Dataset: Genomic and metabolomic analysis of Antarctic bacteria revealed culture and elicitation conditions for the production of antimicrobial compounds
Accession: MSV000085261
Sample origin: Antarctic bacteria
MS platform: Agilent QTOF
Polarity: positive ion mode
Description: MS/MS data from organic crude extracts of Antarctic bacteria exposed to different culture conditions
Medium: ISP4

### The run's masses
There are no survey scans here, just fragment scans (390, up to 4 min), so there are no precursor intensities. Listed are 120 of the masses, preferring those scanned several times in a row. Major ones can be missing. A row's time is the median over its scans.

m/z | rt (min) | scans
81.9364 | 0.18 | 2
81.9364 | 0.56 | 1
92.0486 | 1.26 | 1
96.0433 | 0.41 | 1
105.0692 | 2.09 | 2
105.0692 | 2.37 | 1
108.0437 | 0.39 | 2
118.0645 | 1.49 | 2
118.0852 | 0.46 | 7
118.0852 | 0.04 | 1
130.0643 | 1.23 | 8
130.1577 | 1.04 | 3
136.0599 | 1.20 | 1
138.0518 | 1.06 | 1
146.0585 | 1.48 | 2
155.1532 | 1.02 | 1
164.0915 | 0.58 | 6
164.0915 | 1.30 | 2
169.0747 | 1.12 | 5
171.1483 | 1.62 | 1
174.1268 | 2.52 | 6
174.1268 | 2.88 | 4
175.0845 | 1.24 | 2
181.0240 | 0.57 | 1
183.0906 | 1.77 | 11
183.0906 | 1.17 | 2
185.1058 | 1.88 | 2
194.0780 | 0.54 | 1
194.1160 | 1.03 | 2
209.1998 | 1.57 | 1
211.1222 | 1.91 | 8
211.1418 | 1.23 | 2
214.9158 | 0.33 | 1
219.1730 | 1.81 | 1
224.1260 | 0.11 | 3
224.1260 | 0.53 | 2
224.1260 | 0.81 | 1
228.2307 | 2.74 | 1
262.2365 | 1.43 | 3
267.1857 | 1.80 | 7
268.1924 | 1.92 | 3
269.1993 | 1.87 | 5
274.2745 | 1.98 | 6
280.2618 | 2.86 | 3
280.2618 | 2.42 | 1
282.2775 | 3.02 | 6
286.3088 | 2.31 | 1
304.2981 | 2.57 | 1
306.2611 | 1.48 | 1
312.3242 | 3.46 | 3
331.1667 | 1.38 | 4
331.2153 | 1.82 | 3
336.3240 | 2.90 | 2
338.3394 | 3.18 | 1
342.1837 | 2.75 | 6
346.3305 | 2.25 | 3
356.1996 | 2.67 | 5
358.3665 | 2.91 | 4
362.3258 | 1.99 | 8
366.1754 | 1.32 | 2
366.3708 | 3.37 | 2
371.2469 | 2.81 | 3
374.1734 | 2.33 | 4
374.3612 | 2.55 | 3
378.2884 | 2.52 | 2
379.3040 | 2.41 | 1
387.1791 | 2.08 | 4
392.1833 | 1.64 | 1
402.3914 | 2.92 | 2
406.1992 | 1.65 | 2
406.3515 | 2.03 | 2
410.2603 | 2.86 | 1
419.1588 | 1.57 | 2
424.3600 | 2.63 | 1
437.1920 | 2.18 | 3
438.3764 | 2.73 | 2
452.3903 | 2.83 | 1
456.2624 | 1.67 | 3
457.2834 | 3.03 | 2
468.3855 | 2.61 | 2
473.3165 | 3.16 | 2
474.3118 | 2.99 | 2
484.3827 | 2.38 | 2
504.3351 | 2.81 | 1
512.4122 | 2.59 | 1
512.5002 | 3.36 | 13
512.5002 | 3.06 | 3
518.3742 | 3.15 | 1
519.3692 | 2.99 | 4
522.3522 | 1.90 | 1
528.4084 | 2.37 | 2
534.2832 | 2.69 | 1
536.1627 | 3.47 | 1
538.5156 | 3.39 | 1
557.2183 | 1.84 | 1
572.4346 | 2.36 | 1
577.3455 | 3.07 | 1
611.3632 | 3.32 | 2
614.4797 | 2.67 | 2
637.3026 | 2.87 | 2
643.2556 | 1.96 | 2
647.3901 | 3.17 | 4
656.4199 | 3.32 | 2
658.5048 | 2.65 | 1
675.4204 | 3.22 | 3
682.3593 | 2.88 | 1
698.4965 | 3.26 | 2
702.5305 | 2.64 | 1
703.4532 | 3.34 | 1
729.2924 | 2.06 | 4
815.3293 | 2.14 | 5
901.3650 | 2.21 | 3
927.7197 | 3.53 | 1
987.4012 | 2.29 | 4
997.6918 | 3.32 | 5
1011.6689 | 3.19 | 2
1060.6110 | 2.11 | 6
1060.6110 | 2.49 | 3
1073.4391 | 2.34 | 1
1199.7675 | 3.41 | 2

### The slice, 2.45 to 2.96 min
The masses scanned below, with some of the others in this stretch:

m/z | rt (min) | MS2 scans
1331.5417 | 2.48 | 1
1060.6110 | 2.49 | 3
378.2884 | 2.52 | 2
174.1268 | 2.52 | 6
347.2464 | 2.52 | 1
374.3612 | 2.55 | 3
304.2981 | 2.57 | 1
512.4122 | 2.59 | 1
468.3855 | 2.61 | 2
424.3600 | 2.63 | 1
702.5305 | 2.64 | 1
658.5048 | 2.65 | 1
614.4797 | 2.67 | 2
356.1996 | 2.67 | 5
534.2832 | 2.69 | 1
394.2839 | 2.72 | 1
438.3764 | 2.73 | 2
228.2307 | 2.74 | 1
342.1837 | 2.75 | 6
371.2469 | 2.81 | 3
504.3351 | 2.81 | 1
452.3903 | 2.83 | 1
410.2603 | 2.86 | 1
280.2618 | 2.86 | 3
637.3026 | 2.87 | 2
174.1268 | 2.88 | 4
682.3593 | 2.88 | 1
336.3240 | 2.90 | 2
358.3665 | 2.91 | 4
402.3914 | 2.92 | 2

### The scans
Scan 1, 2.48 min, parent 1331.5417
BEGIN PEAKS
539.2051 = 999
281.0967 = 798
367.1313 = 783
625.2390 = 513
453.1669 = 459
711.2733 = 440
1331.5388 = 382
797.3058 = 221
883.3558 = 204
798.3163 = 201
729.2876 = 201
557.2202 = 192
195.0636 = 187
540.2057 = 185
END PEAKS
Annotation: Best ion formula, uncertain: C60H92NaO31+.

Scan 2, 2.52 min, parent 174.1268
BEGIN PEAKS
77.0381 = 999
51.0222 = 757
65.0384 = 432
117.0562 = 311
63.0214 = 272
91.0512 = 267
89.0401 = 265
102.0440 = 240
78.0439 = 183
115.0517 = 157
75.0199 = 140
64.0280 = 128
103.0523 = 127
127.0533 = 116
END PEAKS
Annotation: C12H16N+; most likely C12H15N as [M+H]+. No structure assigned. A better scan would help confirm this.
Annotated peaks: 51.0222 C4H3+ | 63.0214 C5H3+ | 65.0384 C5H5+ | 77.0381 C6H5+ | 103.0523 C8H7+
Chance of each structure for C12H15N [M+H]+: 12% MPTP, CN1CC=C(c2ccccc2)CC1 | 3% 2,2,4-Trimethyl-1,2-dihydroquinoline, CC1=CC(C)(C)Nc2ccccc21 | 3% 2-(4-butylphenyl)acetonitrile, CCCCc1ccc(CC#N)cc1 | 82% other

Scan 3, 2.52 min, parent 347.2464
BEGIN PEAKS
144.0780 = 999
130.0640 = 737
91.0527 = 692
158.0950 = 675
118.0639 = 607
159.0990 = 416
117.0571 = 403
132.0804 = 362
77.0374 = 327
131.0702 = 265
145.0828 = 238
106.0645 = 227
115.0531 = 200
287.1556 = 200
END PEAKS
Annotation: Appears at about the same time as scan 2, and together they fit one molecule, C12H15N, as [M+H]+ there and [2M+H]+ here. So this ion is probably C24H31N2+.
Annotated peaks: 77.0374 C6H5+ | 91.0527 C7H7+ | 106.0645 C7H8N+ | 115.0531 C9H7+ | 118.0639 C8H8N+ | 130.0640 C9H8N+ | 132.0804 C9H10N+ | 158.0950 C11H12N+
Chance of each structure for C24H30N2 [M+H]+: 16% CC1=CC(C)(C)Nc2ccc(C3(C)CC(C)(C)Nc4ccccc43)cc21 | 84% other

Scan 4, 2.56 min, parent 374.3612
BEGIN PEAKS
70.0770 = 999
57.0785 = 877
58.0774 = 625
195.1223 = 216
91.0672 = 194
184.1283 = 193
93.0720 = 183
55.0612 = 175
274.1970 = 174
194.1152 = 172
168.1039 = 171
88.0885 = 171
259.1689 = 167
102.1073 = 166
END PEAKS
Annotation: Best ion formula, uncertain: C22H48NO3+. Another ion of the same compound would help confirm this. Some main peaks are unassigned, so the spectrum may be mixed.

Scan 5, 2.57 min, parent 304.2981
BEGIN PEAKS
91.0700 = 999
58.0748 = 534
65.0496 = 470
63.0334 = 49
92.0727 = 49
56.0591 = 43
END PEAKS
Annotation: The ion is C21H38N+. Some main peaks are unassigned, so the spectrum may be mixed.

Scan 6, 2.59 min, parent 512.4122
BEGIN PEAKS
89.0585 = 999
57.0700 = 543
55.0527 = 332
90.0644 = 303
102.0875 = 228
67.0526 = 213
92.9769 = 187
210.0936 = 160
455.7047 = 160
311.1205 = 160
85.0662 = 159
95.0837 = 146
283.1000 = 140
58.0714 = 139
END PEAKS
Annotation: Tentatively Dodecylheptaglycol, CCCCCCCCCCCCOCCOCCOCCOCCOCCOCCOCCO or a related isomer (C26H54O8, [M+NH4]+). A better scan would help confirm this.
Annotated peaks: 55.0527 C4H7+ | 57.0700 C4H9+ | 67.0526 C5H7+ | 89.0585 C4H9O2+ | 95.0837 C7H11+

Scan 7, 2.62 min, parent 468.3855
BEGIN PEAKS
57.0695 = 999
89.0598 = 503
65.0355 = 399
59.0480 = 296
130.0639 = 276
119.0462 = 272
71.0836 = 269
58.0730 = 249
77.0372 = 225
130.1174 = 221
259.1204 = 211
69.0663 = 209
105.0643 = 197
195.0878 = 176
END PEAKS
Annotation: Best ion formula, uncertain: C24H54NO7+. A better scan would help confirm this. Some main peaks are unassigned, so the spectrum may be mixed.

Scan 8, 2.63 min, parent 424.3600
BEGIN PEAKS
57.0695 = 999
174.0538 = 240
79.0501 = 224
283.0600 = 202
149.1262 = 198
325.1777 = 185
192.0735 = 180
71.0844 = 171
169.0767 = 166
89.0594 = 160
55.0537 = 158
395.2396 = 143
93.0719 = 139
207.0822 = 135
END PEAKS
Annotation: The ion is C22H50NO6+. A better scan would help confirm this. Some main peaks are unassigned, so the spectrum may be mixed.

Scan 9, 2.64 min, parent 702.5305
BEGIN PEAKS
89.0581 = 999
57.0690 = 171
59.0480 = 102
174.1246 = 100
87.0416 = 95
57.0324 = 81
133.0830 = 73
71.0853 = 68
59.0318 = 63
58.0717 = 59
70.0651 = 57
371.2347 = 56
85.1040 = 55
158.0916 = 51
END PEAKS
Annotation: Low-mass fragments fit 89.0581 C4H9O2+, 71.0853 C5H11+, 70.0651 C4H8N+, 59.0480 C3H7O+, 57.0690 C4H9+, 57.0324 C3H5O+. Commonly read as 89.0581 (polyethylene glycol unit), though other structures fit.

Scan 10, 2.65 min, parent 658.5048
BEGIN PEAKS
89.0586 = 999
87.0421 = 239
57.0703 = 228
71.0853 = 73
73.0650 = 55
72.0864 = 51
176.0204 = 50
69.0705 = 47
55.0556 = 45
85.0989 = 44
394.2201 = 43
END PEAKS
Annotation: C33H72NO11+; most likely C33H68O11 as [M+NH4]+. No structure assigned. A better scan would help confirm this.
Annotated peaks: 55.0556 C4H7+ | 57.0703 C4H9+ | 69.0705 C5H9+ | 71.0853 C5H11+ | 73.0650 C4H9O+ | 89.0586 C4H9O2+
Chance of each structure for C33H68O11 [M+NH4]+: 42% C13-Alcohol-10-ethoxylate, CCCCCCCCCCCCCOCCOCCOCCOCCOCCOCCOCCOCCOCCOCCO | 4% CC(C)CCCCCCCCCCOCCOCCOCCOCCOCCOCCOCCOCCOCCOCCO | 54% other

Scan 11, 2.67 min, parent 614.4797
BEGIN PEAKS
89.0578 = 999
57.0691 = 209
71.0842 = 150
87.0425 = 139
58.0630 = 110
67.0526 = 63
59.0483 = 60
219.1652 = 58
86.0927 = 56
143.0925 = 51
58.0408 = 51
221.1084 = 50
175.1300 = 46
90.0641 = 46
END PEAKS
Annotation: Best ion formula, uncertain: C31H68NO10+.
Annotated peaks: 57.0691 C4H9+ | 59.0483 C3H7O+ | 67.0526 C5H7+ | 71.0842 C5H11+ | 87.0425 C4H7O2+ | 89.0578 C4H9O2+
Chance of each structure for C31H64O10 [M+NH4]+: 43% CCCCCCCCCCCCCOCCOCCOCCOCCOCCOCCOCCOCCOCCO | 57% other

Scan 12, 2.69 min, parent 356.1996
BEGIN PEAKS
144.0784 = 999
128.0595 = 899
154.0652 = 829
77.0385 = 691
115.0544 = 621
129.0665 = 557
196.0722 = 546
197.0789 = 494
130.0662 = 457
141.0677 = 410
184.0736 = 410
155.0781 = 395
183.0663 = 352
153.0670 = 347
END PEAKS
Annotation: Low-mass fragments fit 115.0544 C9H7+, 77.0385 C6H5+.

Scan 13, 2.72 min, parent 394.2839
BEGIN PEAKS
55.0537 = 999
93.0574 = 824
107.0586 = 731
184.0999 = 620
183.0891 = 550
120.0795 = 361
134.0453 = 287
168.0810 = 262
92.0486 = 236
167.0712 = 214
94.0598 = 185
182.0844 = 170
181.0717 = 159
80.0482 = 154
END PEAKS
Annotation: Low-mass fragments fit 55.0537 C4H7+.

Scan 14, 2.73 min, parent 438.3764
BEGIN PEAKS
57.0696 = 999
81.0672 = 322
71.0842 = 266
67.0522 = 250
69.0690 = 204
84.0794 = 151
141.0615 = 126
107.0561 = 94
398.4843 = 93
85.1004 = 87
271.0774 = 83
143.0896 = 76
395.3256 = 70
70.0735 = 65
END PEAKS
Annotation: C23H52NO6+; most likely C23H48O6 as [M+NH4]+. No structure assigned. A better scan would help confirm this.
Annotated peaks: 57.0696 C4H9+ | 69.0690 C5H9+ | 71.0842 C5H11+ | 85.1004 C6H13+
Chance of each structure for C23H48O6 [M+NH4]+: 21% 2-[2-[2-[2-(2-tridecoxyethoxy)ethoxy]ethoxy]ethoxy]ethanol, CCCCCCCCCCCCCOCCOCCOCCOCCOCCO | 79% other

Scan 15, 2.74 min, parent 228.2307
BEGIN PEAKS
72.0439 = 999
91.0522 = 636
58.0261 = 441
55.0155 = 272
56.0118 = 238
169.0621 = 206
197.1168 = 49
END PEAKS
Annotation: The ion is C14H30NO+. A better scan would help confirm this. Some main peaks are unassigned, so the spectrum may be mixed.

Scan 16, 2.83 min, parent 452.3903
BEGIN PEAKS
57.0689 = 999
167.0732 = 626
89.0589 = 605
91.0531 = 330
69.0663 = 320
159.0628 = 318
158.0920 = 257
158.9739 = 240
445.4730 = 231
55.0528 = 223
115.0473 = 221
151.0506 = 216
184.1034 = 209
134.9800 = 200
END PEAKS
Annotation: Low-mass fragments fit 89.0589 C4H9O2+, 57.0689 C4H9+, 55.0528 C4H7+. Commonly read as 89.0589 (polyethylene glycol unit), though other structures fit.

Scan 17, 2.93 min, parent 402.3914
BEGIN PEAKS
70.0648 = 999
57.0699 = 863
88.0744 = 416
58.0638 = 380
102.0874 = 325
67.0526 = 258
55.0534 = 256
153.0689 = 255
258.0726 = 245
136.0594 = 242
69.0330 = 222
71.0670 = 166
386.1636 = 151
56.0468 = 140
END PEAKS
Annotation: Candidate ion formulas, none certain: C24H52NO3+, score 0.34. Low-mass fragments fit 88.0744 C4H10NO+, 70.0648 C4H8N+, 58.0638 C3H8N+, 57.0699 C4H9+, 55.0534 C4H7+. Commonly read as 70.0648 (proline immonium), though other structures fit.

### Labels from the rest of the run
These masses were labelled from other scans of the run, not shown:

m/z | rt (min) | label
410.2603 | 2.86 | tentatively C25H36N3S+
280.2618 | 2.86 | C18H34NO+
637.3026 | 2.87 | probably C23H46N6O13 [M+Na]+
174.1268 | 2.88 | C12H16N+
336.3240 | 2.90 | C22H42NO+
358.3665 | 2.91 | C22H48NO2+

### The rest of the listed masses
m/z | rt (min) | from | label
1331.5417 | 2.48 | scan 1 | tentatively C60H92NaO31+
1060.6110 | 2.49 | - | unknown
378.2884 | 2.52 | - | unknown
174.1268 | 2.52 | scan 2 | probably C12H15N [M+H]+
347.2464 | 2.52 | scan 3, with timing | probably [2M+H]+ of the molecule that gives 174.1268 (C12H15N)
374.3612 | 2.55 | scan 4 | tentatively C22H48NO3+ (the spectrum may be mixed)
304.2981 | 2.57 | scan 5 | probably C21H38N+ (the spectrum may be mixed)
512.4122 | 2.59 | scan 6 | tentatively Dodecylheptaglycol or an isomer, C26H54O8 [M+NH4]+, usually a lab contaminant
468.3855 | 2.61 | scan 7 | tentatively C24H54NO7+ (the spectrum may be mixed)
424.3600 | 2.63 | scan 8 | probably C22H50NO6+ (the spectrum may be mixed)
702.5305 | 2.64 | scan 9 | unknown
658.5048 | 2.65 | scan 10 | probably C33H68O11 [M+NH4]+
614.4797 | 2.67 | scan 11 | tentatively C31H68NO10+
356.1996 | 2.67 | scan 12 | unknown
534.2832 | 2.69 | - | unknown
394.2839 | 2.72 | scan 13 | unknown
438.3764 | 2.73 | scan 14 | probably C23H48O6 [M+NH4]+
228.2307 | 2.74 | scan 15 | probably C14H30NO+ (the spectrum may be mixed)
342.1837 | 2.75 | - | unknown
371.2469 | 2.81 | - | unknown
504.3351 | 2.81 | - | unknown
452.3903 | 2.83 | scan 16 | unknown
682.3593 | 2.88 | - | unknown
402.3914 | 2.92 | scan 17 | unknown

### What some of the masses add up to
- At 2.52 min, 2 masses probably come from one molecule, C12H15N: 174.1268 [M+H]+ and 347.2464 [2M+H]+.